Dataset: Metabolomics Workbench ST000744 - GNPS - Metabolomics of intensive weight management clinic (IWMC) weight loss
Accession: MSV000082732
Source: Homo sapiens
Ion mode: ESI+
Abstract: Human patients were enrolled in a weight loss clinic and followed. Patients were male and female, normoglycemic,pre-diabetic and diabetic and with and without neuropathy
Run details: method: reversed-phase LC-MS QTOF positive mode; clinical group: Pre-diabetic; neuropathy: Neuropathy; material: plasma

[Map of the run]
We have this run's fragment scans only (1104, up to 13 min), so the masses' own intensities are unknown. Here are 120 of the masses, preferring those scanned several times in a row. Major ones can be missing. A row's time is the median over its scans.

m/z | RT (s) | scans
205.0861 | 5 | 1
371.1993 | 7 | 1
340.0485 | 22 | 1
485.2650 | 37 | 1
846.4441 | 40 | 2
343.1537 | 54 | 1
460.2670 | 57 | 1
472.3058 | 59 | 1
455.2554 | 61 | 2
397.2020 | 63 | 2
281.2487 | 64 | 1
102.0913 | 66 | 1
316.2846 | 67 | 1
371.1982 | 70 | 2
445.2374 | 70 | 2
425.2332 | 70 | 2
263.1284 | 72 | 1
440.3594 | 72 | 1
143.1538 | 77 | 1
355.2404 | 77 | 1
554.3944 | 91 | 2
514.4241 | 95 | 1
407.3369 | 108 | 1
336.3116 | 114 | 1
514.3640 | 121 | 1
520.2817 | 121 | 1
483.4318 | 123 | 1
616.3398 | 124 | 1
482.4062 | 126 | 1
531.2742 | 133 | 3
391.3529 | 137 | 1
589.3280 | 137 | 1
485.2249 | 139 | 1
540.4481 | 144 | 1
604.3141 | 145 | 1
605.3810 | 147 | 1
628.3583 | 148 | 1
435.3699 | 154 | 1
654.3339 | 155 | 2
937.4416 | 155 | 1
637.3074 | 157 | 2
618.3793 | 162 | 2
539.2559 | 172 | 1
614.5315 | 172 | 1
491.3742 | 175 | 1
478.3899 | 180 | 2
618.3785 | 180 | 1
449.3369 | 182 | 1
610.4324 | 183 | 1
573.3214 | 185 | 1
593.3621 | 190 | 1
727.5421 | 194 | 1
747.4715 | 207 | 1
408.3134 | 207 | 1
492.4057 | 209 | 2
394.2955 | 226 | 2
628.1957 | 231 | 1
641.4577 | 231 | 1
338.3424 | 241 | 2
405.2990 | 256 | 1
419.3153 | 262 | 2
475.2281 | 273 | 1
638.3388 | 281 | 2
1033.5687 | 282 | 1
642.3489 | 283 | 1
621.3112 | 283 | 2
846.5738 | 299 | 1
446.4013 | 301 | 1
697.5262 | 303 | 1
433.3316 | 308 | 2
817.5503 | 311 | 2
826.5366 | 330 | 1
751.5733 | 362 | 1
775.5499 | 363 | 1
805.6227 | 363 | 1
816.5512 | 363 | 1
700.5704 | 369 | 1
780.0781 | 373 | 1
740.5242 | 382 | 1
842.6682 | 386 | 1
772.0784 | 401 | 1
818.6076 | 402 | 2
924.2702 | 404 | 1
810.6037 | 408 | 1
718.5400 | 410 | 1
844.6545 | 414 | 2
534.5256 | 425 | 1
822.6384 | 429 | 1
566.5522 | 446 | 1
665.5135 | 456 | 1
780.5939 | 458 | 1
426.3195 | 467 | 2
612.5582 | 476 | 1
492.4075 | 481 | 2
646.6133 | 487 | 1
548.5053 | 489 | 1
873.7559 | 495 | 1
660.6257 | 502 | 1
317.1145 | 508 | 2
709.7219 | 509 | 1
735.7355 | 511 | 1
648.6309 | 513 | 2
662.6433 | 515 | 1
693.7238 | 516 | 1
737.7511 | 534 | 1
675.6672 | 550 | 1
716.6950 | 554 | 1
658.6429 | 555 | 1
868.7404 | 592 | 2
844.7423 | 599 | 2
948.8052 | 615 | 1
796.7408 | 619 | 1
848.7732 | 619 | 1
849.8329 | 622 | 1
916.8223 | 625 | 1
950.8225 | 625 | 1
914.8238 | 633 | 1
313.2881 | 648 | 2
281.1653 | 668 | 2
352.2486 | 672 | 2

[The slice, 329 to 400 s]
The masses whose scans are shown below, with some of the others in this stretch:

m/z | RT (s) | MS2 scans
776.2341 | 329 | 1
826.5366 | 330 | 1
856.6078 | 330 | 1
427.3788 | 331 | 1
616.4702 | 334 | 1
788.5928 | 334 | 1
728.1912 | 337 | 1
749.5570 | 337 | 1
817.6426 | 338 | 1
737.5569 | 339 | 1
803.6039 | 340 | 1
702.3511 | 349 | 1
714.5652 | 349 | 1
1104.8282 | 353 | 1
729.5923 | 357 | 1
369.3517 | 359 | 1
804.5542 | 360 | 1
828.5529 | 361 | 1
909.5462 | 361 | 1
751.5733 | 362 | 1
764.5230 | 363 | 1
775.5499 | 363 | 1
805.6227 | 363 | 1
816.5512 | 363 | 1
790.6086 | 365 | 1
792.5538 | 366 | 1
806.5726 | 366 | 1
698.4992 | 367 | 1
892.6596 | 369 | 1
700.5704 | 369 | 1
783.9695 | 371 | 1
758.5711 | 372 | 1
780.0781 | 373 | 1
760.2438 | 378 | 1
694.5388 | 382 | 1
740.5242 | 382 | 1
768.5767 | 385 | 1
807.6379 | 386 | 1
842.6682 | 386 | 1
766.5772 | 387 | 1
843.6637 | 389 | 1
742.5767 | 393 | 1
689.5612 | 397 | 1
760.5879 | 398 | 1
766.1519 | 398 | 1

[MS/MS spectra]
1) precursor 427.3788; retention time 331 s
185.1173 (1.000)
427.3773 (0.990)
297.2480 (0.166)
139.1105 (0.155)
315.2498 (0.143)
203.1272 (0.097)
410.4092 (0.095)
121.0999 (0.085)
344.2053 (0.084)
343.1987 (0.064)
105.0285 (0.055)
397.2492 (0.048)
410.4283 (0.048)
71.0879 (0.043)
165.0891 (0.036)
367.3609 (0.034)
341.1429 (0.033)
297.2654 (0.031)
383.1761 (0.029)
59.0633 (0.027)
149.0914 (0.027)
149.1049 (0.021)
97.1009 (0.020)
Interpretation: Ion C26H51O4+, likely [M+H]+ of C26H50O4; structure open. Likely class: Fatty Acyls. A better scan would help confirm this.
Candidates for C26H50O4 [M+H]+, with the chance of each:
  Dioctyl sebacate, CCCCCCCCOC(=O)CCCCCCCCC(=O)OCCCCCCCC, p=0.20
  bis (2ethylhexyl) sebacate, CCCCC(CC)COC(=O)CCCCCCCCC(=O)OCC(CC)CCCC, p=0.11
  bis(6-methylheptyl) decanedioate, CC(C)CCCCCOC(=O)CCCCCCCCC(=O)OCCCCCC(C)C, p=0.07
  bis(2-ethylhexyl) 2,5-diethylhexanedioate, CCCCC(CC)COC(=O)C(CC)CCC(CC)C(=O)OCC(CC)CCCC, p=0.04
  other, p=0.58
Fragment ions:
  121.0999: C9H13+
  139.1105: C9H15O+
  185.1173: C10H17O3+
  203.1272: C10H19O4+
  427.3773: precursor

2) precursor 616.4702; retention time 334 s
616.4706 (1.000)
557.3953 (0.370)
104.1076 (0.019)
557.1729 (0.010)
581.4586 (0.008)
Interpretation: Tentatively the lipid LPC O-24:0 (C32H68NO6P, [M+Na]+). A better scan would help confirm this.
Fragment ions:
  104.1076: C5H14NO+
  557.3953: C29H59NaO6P+
  616.4706: precursor

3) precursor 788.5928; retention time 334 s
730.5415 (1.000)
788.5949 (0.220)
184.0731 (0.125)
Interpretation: Tentative composition C42H83N3O8P+.
Candidates for C42H82N3O8P [M+H]+, with the chance of each:
  CCCCCCCCCCCCCCCC(=O)OCC(COP(=O)([O-])OCC[N+](C)(C)C)OC(=O)CCCCCCCCCCCCC1(CCCC)N=N1, p=0.14
  CCCCCCCCCCCCCCCCCC(=O)OCC(COP(=O)([O-])OCC[N+](C)(C)C)OC(=O)CCCCCCCCCCC1(CCCC)N=N1, p=0.05
  CCCCCCCCCCCCCCCCCC(=O)OCC(COP(=O)([O-])OCC[N+](C)(C)C)OC(=O)CCCCC1(CCCCCCCCCC)N=N1, p=0.03
  other, p=0.78
Fragment ions:
  184.0731: C5H15NO4P+
  730.5415: C40H77NO8P+
  788.5949: precursor

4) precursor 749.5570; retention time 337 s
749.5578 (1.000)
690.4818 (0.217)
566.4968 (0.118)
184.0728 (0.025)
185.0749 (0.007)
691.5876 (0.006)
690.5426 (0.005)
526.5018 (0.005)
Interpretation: Ion C41H79N2NaO6P+, likely [M+Na]+ of C41H79N2O6P; structure open. Likely class: Sphingolipids.
Fragment ions:
  690.4818: C38H70NNaO6P+
  749.5578: precursor

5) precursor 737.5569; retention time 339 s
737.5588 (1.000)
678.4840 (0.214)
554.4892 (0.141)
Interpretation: Ion C40H79N2NaO6P+, likely [M+Na]+ of C40H79N2O6P; structure open.
Fragment ions:
  678.4840: C37H70NNaO6P+
  737.5588: precursor

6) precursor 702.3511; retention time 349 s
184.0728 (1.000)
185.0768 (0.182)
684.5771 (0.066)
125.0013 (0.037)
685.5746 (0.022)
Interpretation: Tentative formulas, best first: C41H47F3N3O4+, score 0.83. The first would be C41H46F3N3O4 as [M+H]+. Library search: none.

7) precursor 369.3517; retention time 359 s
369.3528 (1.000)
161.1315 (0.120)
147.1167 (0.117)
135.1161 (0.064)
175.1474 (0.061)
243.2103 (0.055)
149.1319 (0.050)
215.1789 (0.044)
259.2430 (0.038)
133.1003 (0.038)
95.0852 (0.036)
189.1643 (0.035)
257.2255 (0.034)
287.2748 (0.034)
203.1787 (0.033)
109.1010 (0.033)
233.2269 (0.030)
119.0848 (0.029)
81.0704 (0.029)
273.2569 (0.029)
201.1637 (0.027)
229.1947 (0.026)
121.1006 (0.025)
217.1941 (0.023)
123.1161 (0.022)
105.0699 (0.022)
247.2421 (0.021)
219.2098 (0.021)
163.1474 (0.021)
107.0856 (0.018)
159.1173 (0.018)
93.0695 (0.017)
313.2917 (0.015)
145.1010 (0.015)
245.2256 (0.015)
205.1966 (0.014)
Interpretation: The ion is C27H45+.
Fragment ions:
  81.0704: C6H9+
  93.0695: C7H9+
  95.0852: C7H11+
  105.0699: C8H9+
  107.0856: C8H11+
  109.1010: C8H13+
  119.0848: C9H11+
  121.1006: C9H13+
  123.1161: C9H15+
  133.1003: C10H13+
  135.1161: C10H15+
  145.1010: C11H13+
  147.1167: C11H15+
  149.1319: C11H17+
  159.1173: C12H15+
  161.1315: C12H17+
  163.1474: C12H19+
  175.1474: C13H19+
  189.1643: C14H21+
  201.1637: C15H21+
  203.1787: C15H23+
  215.1789: C16H23+
  217.1941: C16H25+
  219.2098: C16H27+
  229.1947: C17H25+
  233.2269: C17H29+
  243.2103: C18H27+
  245.2256: C18H29+
  247.2421: C18H31+
  257.2255: C19H29+
  259.2430: C19H31+
  273.2569: C20H33+
  287.2748: C21H35+
  369.3528: precursor

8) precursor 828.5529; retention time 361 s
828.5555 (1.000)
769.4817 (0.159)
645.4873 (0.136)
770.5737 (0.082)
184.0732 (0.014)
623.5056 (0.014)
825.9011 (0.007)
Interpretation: Ion C46H80NNaO8P+, likely [M+Na]+ of C46H80NO8P; structure open.
Fragment ions:
  769.4817: C43H71NaO8P+
  828.5555: precursor

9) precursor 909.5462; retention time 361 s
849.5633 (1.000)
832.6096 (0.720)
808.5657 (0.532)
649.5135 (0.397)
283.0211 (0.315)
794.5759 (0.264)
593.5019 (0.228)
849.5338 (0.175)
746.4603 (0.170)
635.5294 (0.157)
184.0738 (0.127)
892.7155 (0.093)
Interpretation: Ion C47H83NaO13P+, likely [M+Na]+ of C47H83O13P; structure open. A better scan would help confirm this.

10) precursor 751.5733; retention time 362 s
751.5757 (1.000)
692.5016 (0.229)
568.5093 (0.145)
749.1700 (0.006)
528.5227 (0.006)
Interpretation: [M+Na]+ of SM 36:2;O2, C41H81N2O6P.
Fragment ions:
  568.5093: C38H66NO2+
  692.5016: C38H72NNaO6P+
  751.5757: precursor

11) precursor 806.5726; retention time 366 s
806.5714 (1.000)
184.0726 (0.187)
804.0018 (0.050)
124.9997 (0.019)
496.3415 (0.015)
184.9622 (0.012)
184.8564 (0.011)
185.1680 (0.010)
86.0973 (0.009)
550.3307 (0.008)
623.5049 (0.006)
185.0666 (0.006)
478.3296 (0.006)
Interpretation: Lipid: PC 38:6 (C46H80NO8P, [M+H]+).
Fragment ions:
  86.0973: C5H12N+
  124.9997: C2H6O4P+
  184.0726: C5H15NO4P+
  550.3307: C30H49NO6P+
  806.5714: precursor

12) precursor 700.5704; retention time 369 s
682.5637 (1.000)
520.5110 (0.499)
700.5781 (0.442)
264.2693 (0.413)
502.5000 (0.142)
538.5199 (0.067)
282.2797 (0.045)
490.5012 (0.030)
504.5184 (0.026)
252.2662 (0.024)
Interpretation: Tentative composition C40H78NO8+. A better scan would help confirm this.
Fragment ions:
  264.2693: C18H34N+
  282.2797: C18H36NO+
  502.5000: C34H64NO+
  520.5110: C34H66NO2+
  538.5199: C34H68NO3+
  682.5637: C40H76NO7+
  700.5781: precursor

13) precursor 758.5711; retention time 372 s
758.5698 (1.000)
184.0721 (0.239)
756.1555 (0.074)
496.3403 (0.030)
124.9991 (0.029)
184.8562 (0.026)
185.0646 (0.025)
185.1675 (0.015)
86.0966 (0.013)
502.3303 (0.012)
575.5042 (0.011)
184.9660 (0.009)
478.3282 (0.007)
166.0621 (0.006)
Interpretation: Lipid: PC 34:2 (C42H80NO8P, [M+H]+).
Fragment ions:
  86.0966: C5H12N+
  124.9991: C2H6O4P+
  184.0721: C5H15NO4P+
  496.3403: C24H51NO7P+
  502.3303: C26H49NO6P+
  575.5042: C37H67O4+
  758.5698: precursor

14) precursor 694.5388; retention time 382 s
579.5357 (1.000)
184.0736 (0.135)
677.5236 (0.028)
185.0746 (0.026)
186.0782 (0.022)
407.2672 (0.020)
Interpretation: Tentative composition C37H77NO8P+. A better scan would help confirm this.

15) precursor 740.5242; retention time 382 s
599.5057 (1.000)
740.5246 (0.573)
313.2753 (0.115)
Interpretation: Tentatively the lipid PE 36:4 (C41H74NO8P, [M+H]+).
Fragment ions:
  599.5057: C39H67O4+
  740.5246: precursor

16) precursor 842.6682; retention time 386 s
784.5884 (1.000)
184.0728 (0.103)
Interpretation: Ion C48H93NO8P+, likely [M+H]+ of C48H92NO8P; structure open.
Fragment ions:
  184.0728: C5H15NO4P+
  784.5884: C44H83NO8P+

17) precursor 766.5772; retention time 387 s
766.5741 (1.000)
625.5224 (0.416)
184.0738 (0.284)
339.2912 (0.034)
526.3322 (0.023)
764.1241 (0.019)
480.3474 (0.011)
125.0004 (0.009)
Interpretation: Level 3: PC O-36:5 | C44H80NO7P | [M+H]+.
Fragment ions:
  184.0738: C5H15NO4P+
  766.5741: precursor

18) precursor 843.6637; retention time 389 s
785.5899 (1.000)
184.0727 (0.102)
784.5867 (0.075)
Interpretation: Tentatively the lipid PC 40:2 (C48H92NO8P, [M+H]+). What was isolated is the M+1 isotope of that ion.

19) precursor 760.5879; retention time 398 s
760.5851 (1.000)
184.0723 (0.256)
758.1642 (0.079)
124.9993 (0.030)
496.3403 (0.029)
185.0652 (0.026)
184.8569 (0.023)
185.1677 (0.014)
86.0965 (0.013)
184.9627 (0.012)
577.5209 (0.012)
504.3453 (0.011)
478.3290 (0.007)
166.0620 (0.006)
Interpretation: [M+H]+ of PC 34:1, C42H82NO8P (rule-based lipid annotation).
Fragment ions:
  86.0965: C5H12N+
  124.9993: C2H6O4P+
  184.0723: C5H15NO4P+
  496.3403: C24H51NO7P+
  504.3453: C26H51NO6P+
  760.5851: precursor

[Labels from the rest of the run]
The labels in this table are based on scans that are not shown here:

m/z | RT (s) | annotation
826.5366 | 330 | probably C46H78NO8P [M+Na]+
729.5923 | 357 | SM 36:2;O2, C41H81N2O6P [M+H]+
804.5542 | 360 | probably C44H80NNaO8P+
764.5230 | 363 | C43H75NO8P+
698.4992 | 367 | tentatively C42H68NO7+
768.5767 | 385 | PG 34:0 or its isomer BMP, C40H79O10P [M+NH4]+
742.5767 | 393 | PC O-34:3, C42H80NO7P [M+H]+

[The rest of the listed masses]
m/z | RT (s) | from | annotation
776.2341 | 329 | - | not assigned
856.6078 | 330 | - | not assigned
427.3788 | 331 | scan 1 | probably C26H50O4 [M+H]+
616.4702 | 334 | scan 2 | tentatively LPC O-24:0, C32H68NO6P [M+Na]+
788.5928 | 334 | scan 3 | tentatively C42H83N3O8P+
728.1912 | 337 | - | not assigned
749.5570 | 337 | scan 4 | probably C41H79N2O6P [M+Na]+
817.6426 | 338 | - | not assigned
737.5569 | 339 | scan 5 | probably C40H79N2O6P [M+Na]+
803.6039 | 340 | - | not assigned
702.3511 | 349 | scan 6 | not assigned
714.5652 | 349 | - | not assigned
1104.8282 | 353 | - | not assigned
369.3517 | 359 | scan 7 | C27H45+
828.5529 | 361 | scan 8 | probably C46H80NO8P [M+Na]+
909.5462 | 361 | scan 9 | probably C47H83O13P [M+Na]+
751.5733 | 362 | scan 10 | SM 36:2;O2, C41H81N2O6P [M+Na]+
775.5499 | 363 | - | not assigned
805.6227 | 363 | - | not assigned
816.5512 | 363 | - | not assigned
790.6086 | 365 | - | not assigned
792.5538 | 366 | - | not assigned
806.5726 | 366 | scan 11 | PC 38:6, C46H80NO8P [M+H]+
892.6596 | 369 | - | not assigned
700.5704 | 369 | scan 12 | tentatively C40H78NO8+
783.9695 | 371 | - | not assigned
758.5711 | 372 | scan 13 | PC 34:2, C42H80NO8P [M+H]+
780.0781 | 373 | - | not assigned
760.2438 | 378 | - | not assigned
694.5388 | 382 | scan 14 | tentatively C37H77NO8P+
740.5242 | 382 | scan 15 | tentatively PE 36:4, C41H74NO8P [M+H]+
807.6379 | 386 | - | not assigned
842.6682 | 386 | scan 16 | probably C48H92NO8P [M+H]+
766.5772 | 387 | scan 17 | PC O-36:5, C44H80NO7P [M+H]+
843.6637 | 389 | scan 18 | perhaps an isotope peak of C48H93NO8P+
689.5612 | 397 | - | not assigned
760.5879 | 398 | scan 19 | PC 34:1, C42H82NO8P [M+H]+
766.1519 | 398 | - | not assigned